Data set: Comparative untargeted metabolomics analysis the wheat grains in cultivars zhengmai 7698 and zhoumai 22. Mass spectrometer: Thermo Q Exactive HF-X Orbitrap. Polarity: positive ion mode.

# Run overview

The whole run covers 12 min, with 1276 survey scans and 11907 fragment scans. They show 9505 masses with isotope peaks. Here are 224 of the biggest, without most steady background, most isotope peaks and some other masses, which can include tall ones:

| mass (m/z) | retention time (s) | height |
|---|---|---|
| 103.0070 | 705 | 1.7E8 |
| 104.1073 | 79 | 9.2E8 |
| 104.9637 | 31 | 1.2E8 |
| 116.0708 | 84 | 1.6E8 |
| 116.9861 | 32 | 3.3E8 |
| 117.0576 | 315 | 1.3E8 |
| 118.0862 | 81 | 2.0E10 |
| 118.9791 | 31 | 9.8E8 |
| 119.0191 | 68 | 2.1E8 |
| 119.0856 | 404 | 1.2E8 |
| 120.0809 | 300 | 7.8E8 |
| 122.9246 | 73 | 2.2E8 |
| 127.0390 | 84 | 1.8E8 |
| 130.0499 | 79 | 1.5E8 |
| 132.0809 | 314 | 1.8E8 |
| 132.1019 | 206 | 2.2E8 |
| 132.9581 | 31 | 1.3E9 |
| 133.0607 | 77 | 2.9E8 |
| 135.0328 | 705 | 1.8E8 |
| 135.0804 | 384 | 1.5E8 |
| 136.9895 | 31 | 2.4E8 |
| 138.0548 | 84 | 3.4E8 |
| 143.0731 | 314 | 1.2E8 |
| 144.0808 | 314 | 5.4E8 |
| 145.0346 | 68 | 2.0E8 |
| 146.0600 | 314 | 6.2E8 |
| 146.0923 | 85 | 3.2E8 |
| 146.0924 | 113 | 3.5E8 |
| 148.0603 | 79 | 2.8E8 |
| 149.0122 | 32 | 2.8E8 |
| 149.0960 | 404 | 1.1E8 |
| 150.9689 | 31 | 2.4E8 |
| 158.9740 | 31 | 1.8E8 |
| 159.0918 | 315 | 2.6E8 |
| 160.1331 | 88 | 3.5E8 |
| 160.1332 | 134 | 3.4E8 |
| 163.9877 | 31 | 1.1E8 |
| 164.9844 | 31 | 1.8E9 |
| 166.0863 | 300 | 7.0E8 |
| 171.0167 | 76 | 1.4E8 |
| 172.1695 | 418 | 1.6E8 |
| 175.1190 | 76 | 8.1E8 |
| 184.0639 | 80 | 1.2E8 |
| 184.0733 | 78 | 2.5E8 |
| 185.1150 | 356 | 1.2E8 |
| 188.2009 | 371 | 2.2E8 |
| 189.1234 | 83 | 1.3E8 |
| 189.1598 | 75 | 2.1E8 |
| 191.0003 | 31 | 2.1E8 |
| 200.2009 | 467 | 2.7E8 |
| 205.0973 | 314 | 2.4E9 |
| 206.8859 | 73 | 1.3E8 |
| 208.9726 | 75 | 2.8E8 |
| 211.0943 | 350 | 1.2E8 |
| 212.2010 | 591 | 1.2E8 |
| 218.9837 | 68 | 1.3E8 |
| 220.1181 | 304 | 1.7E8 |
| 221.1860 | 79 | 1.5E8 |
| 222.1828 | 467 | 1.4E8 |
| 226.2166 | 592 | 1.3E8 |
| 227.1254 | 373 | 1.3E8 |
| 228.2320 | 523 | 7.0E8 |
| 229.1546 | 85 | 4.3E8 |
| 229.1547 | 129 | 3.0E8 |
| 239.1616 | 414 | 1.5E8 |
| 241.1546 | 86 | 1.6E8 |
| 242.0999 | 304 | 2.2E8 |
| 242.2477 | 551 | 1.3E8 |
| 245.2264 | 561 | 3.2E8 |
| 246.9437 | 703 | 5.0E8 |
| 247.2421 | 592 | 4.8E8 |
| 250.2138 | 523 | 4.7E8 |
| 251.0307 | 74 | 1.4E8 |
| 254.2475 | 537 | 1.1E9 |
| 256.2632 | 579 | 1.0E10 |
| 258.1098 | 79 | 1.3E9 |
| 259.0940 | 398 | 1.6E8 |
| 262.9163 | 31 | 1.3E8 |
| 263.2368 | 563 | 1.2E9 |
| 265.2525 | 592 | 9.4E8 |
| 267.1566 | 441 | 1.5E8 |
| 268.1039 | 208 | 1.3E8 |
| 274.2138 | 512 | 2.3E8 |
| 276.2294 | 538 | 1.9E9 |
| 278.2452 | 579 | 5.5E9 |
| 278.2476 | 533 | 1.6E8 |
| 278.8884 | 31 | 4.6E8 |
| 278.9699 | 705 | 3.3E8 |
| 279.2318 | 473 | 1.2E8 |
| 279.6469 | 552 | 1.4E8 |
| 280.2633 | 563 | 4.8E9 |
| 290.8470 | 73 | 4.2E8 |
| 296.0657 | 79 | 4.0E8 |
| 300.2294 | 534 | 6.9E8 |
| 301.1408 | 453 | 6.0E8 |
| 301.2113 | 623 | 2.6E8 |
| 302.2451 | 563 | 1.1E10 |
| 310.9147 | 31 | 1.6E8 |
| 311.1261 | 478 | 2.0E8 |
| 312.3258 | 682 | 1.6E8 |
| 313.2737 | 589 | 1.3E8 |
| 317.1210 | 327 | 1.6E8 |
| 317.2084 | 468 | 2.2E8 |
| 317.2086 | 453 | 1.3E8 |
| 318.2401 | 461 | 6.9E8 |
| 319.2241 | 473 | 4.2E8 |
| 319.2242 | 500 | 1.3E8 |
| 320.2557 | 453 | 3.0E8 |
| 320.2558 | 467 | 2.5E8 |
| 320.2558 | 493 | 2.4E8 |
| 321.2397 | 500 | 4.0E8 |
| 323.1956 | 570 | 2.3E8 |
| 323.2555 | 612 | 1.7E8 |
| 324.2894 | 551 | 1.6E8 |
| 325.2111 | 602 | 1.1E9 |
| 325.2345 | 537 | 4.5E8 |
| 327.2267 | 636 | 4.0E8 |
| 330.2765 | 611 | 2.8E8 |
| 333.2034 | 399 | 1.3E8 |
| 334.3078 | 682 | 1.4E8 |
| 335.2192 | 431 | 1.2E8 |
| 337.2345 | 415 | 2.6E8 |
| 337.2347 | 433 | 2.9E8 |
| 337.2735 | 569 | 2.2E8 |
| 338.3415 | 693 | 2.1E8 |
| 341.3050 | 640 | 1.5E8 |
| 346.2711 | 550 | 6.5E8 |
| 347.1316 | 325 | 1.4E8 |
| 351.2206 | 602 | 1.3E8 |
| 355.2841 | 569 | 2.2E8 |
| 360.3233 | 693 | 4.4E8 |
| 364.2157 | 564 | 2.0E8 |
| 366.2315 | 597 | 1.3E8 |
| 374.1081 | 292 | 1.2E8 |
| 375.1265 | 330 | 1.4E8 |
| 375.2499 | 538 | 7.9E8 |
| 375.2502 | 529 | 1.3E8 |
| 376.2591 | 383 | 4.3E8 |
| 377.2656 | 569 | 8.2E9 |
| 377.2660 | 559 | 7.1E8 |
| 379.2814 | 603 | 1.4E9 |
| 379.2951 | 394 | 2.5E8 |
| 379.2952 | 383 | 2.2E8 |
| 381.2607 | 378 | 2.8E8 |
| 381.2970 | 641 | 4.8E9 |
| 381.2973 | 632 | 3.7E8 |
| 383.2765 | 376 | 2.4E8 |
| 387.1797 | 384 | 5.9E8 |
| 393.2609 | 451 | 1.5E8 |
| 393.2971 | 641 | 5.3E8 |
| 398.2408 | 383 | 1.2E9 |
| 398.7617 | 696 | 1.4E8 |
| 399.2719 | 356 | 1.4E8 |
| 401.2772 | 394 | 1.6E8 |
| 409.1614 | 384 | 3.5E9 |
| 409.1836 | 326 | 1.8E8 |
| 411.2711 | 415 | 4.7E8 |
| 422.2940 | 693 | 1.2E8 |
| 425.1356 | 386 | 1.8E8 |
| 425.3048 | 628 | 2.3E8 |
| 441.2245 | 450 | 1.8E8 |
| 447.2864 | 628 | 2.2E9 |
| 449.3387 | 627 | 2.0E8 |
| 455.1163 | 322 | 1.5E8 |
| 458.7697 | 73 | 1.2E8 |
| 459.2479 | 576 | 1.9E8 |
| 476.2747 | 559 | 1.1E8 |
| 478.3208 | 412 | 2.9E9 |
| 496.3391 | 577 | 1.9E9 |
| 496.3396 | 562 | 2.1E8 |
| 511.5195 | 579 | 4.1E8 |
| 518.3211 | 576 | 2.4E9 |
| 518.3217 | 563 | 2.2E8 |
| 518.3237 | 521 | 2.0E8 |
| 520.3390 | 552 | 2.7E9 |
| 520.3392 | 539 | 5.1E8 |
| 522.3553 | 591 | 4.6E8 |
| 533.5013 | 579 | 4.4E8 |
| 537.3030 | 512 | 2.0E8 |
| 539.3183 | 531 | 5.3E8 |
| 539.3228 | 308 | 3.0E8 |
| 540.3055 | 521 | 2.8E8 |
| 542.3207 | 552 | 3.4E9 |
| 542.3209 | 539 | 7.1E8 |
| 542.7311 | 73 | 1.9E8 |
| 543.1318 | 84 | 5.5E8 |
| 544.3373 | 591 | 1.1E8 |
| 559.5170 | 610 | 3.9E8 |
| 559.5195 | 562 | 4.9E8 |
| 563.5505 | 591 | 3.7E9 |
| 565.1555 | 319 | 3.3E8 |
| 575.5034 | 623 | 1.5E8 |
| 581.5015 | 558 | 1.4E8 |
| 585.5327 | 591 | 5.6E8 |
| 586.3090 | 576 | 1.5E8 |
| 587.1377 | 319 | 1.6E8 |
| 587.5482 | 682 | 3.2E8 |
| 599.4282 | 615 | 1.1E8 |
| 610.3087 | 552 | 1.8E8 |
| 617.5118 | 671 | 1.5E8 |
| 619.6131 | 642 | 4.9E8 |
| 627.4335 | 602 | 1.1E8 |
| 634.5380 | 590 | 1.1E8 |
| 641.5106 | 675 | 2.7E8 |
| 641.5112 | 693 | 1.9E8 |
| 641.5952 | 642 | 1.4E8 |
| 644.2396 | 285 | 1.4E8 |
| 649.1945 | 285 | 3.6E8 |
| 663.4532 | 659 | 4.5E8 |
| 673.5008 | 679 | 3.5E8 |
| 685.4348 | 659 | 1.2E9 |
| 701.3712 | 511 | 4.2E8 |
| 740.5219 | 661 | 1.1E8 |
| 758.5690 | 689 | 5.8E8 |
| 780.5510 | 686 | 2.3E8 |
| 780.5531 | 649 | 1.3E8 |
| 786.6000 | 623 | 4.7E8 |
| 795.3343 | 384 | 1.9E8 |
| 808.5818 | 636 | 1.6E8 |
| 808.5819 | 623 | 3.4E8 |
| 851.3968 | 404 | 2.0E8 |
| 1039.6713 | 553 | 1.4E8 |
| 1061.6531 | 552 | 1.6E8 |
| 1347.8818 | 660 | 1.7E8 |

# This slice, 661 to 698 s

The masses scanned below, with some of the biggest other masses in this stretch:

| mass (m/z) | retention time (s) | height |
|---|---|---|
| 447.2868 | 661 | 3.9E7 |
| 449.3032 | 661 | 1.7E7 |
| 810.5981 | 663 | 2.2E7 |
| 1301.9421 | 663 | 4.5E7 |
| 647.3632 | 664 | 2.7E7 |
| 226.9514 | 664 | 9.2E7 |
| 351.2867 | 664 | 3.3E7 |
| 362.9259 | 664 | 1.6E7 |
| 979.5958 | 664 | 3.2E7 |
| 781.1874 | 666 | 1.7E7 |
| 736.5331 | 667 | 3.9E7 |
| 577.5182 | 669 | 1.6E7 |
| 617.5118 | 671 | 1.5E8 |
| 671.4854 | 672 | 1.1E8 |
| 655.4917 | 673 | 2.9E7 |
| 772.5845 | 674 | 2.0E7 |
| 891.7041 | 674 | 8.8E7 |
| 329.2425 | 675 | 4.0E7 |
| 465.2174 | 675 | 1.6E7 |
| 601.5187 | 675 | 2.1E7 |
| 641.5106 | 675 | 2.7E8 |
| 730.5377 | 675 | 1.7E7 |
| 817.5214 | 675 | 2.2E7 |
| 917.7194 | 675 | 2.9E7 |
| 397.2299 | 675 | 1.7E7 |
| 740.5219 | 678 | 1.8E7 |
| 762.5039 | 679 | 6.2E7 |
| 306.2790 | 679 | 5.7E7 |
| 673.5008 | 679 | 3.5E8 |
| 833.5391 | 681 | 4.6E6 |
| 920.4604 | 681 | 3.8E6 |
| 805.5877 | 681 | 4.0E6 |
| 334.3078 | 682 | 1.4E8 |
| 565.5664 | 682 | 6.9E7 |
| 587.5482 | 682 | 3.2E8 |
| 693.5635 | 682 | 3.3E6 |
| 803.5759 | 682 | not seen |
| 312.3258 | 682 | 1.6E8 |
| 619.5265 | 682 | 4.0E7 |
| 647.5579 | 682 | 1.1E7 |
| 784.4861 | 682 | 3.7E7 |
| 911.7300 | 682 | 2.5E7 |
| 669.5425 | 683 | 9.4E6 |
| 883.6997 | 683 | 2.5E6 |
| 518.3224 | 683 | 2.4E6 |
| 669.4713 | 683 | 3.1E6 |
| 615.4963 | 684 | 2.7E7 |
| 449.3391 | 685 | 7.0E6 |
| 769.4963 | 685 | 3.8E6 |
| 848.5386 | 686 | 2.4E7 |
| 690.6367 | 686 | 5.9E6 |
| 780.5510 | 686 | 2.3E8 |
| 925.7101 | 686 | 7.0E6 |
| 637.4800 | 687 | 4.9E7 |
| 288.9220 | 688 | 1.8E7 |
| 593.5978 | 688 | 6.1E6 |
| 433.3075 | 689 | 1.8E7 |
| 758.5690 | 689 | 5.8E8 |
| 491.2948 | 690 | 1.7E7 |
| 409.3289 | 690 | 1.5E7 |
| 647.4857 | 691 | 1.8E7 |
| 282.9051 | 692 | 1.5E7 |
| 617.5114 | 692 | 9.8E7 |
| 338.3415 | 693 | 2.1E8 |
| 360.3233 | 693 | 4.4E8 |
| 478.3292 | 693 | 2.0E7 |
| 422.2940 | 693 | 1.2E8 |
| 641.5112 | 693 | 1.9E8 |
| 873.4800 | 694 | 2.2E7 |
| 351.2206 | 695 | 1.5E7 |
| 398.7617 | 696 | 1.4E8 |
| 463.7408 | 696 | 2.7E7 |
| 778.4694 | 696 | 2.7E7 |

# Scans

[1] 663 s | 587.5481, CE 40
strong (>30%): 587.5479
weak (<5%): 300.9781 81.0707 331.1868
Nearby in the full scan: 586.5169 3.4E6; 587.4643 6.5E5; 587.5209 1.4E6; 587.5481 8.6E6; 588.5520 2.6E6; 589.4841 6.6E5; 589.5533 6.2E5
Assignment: The ion is C36H72N2NaO2+. Another ion of the same compound would help confirm this.

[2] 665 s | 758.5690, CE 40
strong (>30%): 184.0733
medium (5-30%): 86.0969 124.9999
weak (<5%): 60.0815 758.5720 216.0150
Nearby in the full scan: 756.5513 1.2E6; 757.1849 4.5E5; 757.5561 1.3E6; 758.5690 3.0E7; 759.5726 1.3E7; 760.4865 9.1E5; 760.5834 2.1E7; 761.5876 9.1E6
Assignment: PC 34:2, C42H80NO8P, [M+H]+; phosphatidylcholine by its class-specific fragments. Only the total of carbons and double bonds is known.
Fragment ions: 86.0969 C5H12N+; 124.9999 C2H6O4P+; 184.0733 C5H15NO4P+; 758.5720 C42H81NO8P+ precursor

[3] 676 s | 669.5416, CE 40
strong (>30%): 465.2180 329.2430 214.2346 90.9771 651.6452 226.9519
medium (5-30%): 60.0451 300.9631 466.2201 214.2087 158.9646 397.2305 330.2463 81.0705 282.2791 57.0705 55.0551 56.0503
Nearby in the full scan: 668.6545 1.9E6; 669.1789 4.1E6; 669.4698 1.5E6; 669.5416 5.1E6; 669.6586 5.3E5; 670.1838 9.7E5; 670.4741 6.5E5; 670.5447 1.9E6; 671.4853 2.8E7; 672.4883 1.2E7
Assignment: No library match. Formula: undetermined. Small ions: 81.0705 C6H9+, 60.0451 C2H6NO+, 57.0705 C4H9+, 56.0503 C3H6N+, 55.0551 C4H7+. The spectrum may be mixed.

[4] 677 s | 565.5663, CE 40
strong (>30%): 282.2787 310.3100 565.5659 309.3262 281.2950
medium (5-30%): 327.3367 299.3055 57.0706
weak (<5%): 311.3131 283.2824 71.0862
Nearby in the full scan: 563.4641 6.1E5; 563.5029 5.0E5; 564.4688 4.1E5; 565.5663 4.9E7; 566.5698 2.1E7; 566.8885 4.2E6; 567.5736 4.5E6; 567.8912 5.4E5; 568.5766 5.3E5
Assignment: C36H73N2O2+; most likely C36H72N2O2 as [M+H]+. No structure assigned. (p = 0.99). Likely class: Fatty Acyls.
Structure candidates for C36H72N2O2 [M+H]+, most likely first: N-[2-(hexadecanoylamino)ethyl]octadecanamide, CCCCCCCCCCCCCCCCCC(=O)NCCNC(=O)CCCCCCCCCCCCCCC: 0.55; none of these: 0.45
Fragment ions: 57.0706 C4H9+; 281.2950 C18H37N2+; 282.2787 C18H36NO+; 299.3055 C18H39N2O+; 309.3262 C20H41N2+; 310.3100 C20H40NO+; 327.3367 C20H43N2O+; 565.5659 C36H73N2O2+ precursor

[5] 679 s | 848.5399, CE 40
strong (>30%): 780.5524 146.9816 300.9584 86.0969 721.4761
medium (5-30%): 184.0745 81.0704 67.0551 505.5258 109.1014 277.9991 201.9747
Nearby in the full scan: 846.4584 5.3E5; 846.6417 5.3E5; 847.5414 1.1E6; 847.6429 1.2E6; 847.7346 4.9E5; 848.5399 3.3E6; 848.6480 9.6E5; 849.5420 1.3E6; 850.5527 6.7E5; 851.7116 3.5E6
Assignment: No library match. Formula: undetermined. Small ions: 109.1014 C8H13+, 86.0969 C5H12N+, 81.0704 C6H9+, 67.0551 C5H7+.

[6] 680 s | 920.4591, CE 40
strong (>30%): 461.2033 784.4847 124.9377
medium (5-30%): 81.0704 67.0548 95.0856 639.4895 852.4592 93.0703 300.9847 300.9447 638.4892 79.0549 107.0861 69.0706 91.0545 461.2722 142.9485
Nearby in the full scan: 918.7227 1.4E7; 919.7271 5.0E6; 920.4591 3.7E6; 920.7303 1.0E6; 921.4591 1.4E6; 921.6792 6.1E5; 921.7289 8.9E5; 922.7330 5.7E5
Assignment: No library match. Formula: undetermined. Small ions: 107.0861 C8H11+, 95.0856 C7H11+, 93.0703 C7H9+, 91.0545 C7H7+, 81.0704 C6H9+, 79.0549 C6H7+, 69.0706 C5H9+, 67.0548 C5H7+. The spectrum may be mixed.

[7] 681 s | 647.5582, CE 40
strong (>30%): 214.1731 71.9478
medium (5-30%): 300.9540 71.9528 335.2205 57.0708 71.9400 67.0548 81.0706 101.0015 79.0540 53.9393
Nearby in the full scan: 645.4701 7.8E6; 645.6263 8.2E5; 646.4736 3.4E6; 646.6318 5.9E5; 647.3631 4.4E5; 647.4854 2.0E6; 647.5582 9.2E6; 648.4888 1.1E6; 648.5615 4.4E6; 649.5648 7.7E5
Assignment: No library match. Formula: undetermined. Small ions: 81.0706 C6H9+, 79.0540 C6H7+, 67.0548 C5H7+.

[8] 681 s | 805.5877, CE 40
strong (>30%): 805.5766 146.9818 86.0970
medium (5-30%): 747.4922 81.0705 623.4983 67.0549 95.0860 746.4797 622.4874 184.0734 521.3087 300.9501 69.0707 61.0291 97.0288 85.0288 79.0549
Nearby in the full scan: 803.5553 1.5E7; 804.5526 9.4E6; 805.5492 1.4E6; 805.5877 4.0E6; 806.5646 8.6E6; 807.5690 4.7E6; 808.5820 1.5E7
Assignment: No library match. Formula: undetermined. Small ions: 97.0288 C5H5O2+, 95.0860 C7H11+, 86.0970 C5H12N+, 85.0288 C4H5O2+, 81.0705 C6H9+, 79.0549 C6H7+, 69.0707 C5H9+, 67.0549 C5H7+, 61.0291 C2H5O2+.

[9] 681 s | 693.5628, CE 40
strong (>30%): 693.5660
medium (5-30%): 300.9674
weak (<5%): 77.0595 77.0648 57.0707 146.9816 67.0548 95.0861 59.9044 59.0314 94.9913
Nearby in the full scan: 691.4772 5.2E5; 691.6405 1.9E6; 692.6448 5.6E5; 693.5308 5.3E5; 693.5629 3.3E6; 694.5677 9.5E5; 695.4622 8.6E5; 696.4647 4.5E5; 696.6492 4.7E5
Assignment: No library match. Formula: undetermined. Small ions: 95.0861 C7H11+, 77.0595 C3H9O2+, 67.0548 C5H7+, 57.0707 C4H9+.

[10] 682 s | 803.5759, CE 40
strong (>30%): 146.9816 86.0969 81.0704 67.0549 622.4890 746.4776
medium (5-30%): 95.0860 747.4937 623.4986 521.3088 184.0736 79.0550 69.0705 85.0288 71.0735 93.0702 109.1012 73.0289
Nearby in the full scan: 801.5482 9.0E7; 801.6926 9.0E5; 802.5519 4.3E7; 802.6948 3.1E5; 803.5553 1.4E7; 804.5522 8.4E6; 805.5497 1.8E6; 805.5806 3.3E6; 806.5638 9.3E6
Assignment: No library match. Formula: undetermined. Small ions: 109.1012 C8H13+, 95.0860 C7H11+, 93.0702 C7H9+, 86.0969 C5H12N+, 85.0288 C4H5O2+, 81.0704 C6H9+, 79.0550 C6H7+, 73.0289 C3H5O2+, 69.0705 C5H9+, 67.0549 C5H7+.

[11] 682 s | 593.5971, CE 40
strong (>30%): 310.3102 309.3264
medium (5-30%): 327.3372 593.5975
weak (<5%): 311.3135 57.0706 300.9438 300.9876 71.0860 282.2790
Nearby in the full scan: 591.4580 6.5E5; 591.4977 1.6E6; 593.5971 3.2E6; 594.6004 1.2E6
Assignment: [M+H]+ of C38H76N2O2; probably CCCCCCCCCCCCCCCCCC(=O)NCCNC(=O)CCCCCCCCCCCCCCCCC or a near isomer. (p = 0.75). Likely class: Fatty Acyls.
Fragment ions: 57.0706 C4H9+; 309.3264 C20H41N2+; 310.3102 C20H40NO+; 327.3372 C20H43N2O+; 593.5975 C38H77N2O2+ precursor

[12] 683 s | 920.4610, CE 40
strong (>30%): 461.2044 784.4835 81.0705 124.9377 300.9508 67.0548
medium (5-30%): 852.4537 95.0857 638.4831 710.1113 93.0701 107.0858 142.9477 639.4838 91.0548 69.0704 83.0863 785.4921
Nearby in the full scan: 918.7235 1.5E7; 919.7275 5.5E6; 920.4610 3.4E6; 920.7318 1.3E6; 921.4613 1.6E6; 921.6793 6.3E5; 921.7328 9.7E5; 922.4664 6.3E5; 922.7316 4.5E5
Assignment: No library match. Formula: undetermined. Small ions: 107.0858 C8H11+, 95.0857 C7H11+, 93.0701 C7H9+, 91.0548 C7H7+, 83.0863 C6H11+, 81.0705 C6H9+, 69.0704 C5H9+, 67.0548 C5H7+. The spectrum may be mixed.

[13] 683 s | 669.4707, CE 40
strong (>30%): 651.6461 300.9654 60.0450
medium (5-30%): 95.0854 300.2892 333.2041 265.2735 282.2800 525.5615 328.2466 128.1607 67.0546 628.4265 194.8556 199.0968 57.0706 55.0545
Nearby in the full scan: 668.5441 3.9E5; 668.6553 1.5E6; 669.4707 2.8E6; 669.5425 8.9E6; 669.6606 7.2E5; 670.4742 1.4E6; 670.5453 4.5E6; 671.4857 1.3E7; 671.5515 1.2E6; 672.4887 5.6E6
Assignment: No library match. Formula: undetermined. Small ions: 95.0854 C7H11+, 67.0546 C5H7+, 60.0450 C2H6NO+, 57.0706 C4H9+, 55.0545 C4H7+. The spectrum may be mixed.

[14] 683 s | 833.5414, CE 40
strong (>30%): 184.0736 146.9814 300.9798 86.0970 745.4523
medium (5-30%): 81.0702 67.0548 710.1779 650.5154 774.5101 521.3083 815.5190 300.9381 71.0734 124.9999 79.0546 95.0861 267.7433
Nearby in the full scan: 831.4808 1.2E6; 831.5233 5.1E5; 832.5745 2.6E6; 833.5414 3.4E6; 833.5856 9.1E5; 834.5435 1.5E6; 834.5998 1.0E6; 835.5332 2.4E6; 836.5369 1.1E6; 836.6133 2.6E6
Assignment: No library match. Formula: undetermined. Small ions: 95.0861 C7H11+, 86.0970 C5H12N+, 81.0702 C6H9+, 79.0546 C6H7+, 67.0548 C5H7+.

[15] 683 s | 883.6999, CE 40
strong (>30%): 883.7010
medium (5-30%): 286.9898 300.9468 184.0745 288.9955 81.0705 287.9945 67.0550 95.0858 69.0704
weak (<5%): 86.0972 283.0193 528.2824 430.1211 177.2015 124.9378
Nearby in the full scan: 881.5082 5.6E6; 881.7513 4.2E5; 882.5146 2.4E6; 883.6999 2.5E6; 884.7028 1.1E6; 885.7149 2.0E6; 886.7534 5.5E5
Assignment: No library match. Formula: undetermined. Small ions: 95.0858 C7H11+, 86.0972 C5H12N+, 81.0705 C6H9+, 69.0704 C5H9+, 67.0550 C5H7+.

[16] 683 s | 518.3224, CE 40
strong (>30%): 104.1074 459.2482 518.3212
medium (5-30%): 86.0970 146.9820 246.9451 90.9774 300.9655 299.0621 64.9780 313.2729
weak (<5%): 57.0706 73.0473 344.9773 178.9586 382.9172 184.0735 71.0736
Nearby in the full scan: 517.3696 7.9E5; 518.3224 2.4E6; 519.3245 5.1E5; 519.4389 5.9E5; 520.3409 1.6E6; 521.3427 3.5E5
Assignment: Tentatively the lipid LPC 16:0 (C24H50NO7P, [M+Na]+). (p = 0.70).
Fragment ions: 57.0706 C4H9+; 86.0970 C5H12N+; 104.1074 C5H14NO+; 146.9820 C2H5NaO4P+; 459.2482 C21H41NaO7P+ (C3H9N lost); 518.3212 C24H50NNaO7P+ precursor

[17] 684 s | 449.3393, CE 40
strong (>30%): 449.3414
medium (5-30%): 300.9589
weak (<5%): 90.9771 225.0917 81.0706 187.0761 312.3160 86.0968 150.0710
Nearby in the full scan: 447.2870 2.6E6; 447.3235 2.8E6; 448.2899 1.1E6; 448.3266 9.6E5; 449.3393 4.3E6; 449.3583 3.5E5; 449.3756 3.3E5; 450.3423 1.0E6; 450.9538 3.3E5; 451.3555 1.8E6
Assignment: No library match. Formula: undetermined. Small ions: 86.0968 C5H12N+, 81.0706 C6H9+.

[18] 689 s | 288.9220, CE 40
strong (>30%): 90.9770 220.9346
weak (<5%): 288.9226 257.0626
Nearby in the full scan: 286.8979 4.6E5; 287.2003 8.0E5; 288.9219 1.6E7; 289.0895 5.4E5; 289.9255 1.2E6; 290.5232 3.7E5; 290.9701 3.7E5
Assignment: Reads as inorganic or metal-containing ion. (p = 0.80)

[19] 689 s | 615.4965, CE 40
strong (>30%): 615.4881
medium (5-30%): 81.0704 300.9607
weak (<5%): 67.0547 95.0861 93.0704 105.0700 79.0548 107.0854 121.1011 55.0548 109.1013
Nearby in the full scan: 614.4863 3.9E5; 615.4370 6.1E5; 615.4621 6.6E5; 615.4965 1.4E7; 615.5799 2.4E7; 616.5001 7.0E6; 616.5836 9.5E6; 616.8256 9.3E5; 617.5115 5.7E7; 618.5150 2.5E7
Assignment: C39H67O5+; most likely C39H66O5 as [M+H]+. No structure assigned. A better scan would help confirm this. (p = 0.79) The spectrum may be mixed.
Fragment ions: 55.0548 C4H7+; 67.0547 C5H7+; 79.0548 C6H7+; 81.0704 C6H9+; 93.0704 C7H9+; 95.0861 C7H11+; 105.0700 C8H9+; 107.0854 C8H11+; 109.1013 C8H13+; 121.1011 C9H13+

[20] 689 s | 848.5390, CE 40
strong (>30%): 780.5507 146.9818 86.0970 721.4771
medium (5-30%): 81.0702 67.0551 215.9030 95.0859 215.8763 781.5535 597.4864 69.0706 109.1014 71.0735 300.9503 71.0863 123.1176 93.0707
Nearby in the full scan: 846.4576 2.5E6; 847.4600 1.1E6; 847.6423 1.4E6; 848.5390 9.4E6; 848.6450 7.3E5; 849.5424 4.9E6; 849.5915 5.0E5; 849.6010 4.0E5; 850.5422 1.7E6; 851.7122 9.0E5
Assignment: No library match. Formula: undetermined. Small ions: 123.1176 C9H15+, 109.1014 C8H13+, 95.0859 C7H11+, 93.0707 C7H9+, 86.0970 C5H12N+, 81.0702 C6H9+, 71.0863 C5H11+, 69.0706 C5H9+, 67.0551 C5H7+.

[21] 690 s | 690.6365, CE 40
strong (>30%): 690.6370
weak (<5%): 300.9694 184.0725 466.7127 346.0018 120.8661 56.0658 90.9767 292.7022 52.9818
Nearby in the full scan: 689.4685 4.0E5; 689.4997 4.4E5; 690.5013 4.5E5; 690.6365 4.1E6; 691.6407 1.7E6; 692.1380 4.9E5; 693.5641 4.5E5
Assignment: Reads as inorganic or metal-containing ion. (p = 0.65)

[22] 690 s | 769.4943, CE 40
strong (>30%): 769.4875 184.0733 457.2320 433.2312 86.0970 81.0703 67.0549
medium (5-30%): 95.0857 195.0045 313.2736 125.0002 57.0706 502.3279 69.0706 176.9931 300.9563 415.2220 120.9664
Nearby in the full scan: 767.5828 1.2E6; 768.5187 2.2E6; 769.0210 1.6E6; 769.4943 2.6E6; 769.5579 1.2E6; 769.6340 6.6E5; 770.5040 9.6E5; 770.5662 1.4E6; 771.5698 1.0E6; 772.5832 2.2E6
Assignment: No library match. Formula: undetermined. Small ions: 95.0857 C7H11+, 86.0970 C5H12N+, 81.0703 C6H9+, 69.0706 C5H9+, 67.0549 C5H7+, 57.0706 C4H9+. The spectrum may be mixed.

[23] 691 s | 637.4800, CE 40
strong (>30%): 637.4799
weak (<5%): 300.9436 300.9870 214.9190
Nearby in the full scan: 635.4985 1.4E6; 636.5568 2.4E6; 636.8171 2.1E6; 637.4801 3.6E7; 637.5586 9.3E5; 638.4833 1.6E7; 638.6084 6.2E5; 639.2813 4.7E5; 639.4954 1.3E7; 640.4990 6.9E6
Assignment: Tentative composition C39H66NaO5+. Another ion of the same compound would help confirm this.

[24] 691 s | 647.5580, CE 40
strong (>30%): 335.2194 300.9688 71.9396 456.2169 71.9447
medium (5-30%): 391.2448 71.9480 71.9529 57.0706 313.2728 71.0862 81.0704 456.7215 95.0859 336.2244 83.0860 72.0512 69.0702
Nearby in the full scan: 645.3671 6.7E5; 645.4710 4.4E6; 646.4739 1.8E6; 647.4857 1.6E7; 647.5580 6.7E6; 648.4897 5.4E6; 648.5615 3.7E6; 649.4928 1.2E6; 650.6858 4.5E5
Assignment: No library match. Formula: undetermined. Small ions: 95.0859 C7H11+, 83.0860 C6H11+, 81.0704 C6H9+, 71.0862 C5H11+, 69.0702 C5H9+, 57.0706 C4H9+. The spectrum may be mixed.

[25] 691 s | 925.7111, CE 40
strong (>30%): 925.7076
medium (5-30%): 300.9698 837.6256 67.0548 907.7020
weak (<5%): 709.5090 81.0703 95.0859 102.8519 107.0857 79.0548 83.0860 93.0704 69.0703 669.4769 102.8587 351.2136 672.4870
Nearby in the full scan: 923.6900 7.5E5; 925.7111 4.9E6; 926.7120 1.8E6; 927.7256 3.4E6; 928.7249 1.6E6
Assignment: Tentative composition C55H98NaO9+. Another ion of the same compound would help confirm this. (p = 0.58).
Fragment ions: 67.0548 C5H7+; 69.0703 C5H9+; 79.0548 C6H7+; 81.0703 C6H9+; 83.0860 C6H11+; 93.0704 C7H9+; 95.0859 C7H11+; 107.0857 C8H11+; 351.2136 C18H32NaO5+; 837.6256 C50H86NaO8+ (C5H12O lost); 907.7020 C55H96NaO8+ (H2O lost); 925.7076 C55H98NaO9+ precursor

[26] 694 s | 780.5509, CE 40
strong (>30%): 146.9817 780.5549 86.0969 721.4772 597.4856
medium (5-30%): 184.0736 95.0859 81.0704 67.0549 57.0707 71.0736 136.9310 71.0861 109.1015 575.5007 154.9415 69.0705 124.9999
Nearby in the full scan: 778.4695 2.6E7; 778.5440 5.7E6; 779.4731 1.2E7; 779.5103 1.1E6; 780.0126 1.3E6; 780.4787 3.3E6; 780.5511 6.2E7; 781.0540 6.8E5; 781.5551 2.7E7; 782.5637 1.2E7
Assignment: This mass peaks at the same time as that of scan 2, and together they fit one molecule, C42H80NO8P, as [M+H]+ there and [M+Na]+ here. So this ion is probably C42H80NNaO8P+.
Fragment ions: 57.0707 C4H9+; 67.0549 C5H7+; 69.0705 C5H9+; 71.0861 C5H11+; 81.0704 C6H9+; 86.0969 C5H12N+; 95.0859 C7H11+; 109.1015 C8H13+; 146.9817 C2H5NaO4P+; 575.5007 C35H68NaO4+; 721.4772 C39H71NaO8P+ (C3H9N lost); 780.5549 C42H80NNaO8P+ precursor

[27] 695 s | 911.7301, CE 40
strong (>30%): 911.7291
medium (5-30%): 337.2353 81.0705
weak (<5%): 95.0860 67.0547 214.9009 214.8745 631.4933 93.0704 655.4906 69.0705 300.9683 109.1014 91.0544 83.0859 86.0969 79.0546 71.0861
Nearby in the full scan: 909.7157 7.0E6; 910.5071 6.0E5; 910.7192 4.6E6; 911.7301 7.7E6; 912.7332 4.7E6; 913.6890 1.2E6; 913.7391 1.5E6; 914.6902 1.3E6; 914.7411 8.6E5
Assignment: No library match. Formula: undetermined. Small ions: 109.1014 C8H13+, 95.0860 C7H11+, 93.0704 C7H9+, 91.0544 C7H7+, 86.0969 C5H12N+, 83.0859 C6H11+, 81.0705 C6H9+, 79.0546 C6H7+, 71.0861 C5H11+, 69.0705 C5H9+, 67.0547 C5H7+.

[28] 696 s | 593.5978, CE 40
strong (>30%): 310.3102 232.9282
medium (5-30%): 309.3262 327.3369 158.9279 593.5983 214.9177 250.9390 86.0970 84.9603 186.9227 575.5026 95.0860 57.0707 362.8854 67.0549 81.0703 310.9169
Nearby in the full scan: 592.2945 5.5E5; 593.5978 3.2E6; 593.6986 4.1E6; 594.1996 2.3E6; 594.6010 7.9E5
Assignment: C38H77N2O2+; most likely C38H76N2O2 as [M+H]+. No structure assigned. (p = 0.94).
Structure candidates for C38H76N2O2 [M+H]+, most likely first: CCCCCCCCCCCCCCCCCC(=O)NCCNC(=O)CCCCCCCCCCCCCCCCC: 0.22; N-(2-aminoethyl)-N-octadecanoyloctadecanamide, CCCCCCCCCCCCCCCCCC(=O)N(CCN)C(=O)CCCCCCCCCCCCCCCCC: 0.10; none of these: 0.68
Fragment ions: 57.0707 C4H9+; 67.0549 C5H7+; 81.0703 C6H9+; 86.0970 C5H12N+; 95.0860 C7H11+; 309.3262 C20H41N2+; 310.3102 C20H40NO+; 327.3369 C20H43N2O+; 593.5983 C38H77N2O2+ precursor

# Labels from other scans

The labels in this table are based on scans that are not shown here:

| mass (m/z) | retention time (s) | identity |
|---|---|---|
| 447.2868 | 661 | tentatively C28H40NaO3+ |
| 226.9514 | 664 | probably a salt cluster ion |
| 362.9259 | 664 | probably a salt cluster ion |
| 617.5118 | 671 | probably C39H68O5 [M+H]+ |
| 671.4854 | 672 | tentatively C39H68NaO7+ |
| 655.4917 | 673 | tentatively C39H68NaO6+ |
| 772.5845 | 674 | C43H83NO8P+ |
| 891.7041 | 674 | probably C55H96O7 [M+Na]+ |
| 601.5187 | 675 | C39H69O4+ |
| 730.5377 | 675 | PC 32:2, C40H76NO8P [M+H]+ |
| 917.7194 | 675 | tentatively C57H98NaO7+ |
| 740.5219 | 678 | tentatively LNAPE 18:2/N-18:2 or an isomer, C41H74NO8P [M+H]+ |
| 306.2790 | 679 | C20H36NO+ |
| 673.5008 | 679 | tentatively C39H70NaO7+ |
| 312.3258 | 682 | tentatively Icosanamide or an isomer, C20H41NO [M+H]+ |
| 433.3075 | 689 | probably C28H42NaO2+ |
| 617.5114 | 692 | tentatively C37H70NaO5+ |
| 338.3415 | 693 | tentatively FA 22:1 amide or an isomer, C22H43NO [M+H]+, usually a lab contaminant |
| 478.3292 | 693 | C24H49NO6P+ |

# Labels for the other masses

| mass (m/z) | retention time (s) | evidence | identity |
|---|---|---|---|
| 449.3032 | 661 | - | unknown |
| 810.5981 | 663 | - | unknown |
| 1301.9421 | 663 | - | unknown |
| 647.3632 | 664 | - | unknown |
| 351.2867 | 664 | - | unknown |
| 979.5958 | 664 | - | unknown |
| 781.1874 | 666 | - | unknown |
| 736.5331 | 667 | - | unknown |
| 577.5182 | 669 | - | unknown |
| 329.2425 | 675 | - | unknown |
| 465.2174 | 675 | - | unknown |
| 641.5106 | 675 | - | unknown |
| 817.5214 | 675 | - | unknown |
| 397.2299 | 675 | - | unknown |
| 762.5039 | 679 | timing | probably [M+Na]+ of the molecule that gives 740.5219 (tentatively LNAPE 18:2/N-18:2 or an isomer) |
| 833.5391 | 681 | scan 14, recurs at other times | unknown (perhaps background, or a peak's tail) |
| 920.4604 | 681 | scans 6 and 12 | unknown |
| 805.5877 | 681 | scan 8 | unknown |
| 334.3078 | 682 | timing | probably [M+Na]+ of the molecule that gives 312.3258 (tentatively Icosanamide or an isomer) |
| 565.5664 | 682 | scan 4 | probably C36H72N2O2 [M+H]+ |
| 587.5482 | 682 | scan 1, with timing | probably [M+Na]+ of the molecule that gives 565.5664 (C36H72N2O2) |
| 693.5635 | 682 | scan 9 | unknown |
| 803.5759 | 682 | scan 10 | unknown |
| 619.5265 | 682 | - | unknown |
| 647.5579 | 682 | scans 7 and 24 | unknown |
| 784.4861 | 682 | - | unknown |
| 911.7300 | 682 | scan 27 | unknown |
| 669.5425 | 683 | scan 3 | unknown |
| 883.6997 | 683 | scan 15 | unknown |
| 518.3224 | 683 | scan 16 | tentatively LPC 16:0, C24H50NO7P [M+Na]+ |
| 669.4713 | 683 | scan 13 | unknown |
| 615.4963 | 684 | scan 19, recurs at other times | probably C39H66O5 [M+H]+ (the spectrum may be mixed) (perhaps background, or a peak's tail) |
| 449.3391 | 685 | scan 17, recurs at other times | unknown (perhaps background, or a peak's tail) |
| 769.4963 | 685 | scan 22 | unknown |
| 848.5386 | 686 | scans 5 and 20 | unknown |
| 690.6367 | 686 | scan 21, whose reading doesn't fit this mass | unknown |
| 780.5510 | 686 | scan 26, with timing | probably [M+Na]+ of the molecule that gives 758.5690 (PC 34:2) |
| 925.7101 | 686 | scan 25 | tentatively C55H98NaO9+ |
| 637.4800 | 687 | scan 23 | tentatively C39H66NaO5+ |
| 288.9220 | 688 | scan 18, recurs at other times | probably an inorganic or metal-containing ion (perhaps background, or a peak's tail) |
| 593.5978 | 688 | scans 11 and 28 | likely CCCCCCCCCCCCCCCCCC(=O)NCCNC(=O)CCCCCCCCCCCCCCCCC or an isomer, C38H76N2O2 [M+H]+, usually a lab contaminant |
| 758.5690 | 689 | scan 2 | PC 34:2, C42H80NO8P [M+H]+ |
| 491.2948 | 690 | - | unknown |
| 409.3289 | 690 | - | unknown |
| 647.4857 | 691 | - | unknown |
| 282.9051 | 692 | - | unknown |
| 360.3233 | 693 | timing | probably [M+Na]+ of the molecule that gives 338.3415 (tentatively FA 22:1 amide or an isomer), usually a lab contaminant |
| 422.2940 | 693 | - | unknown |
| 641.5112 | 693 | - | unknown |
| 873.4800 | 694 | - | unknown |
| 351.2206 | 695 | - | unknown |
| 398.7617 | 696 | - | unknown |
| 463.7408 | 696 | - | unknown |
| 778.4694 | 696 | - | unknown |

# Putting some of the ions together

- At 678 s, 2 masses probably come from one molecule, tentatively LNAPE 18:2/N-18:2 or an isomer (C41H74NO8P): 740.5219 [M+H]+ and 762.5039 [M+Na]+.
- At 682 s, 2 masses probably come from one molecule, C36H72N2O2: 565.5664 [M+H]+ and 587.5482 [M+Na]+.
- At 682 s, 2 masses probably come from one molecule, tentatively Icosanamide or an isomer (C20H41NO): 312.3258 [M+H]+ and 334.3078 [M+Na]+.
- At 689 s, 2 masses probably come from one molecule, PC 34:2 (C42H80NO8P): 758.5690 [M+H]+ and 780.5510 [M+Na]+.
- At 693 s, 2 masses probably come from one molecule, tentatively FA 22:1 amide or an isomer (C22H43NO), usually a lab contaminant: 338.3415 [M+H]+ and 360.3233 [M+Na]+.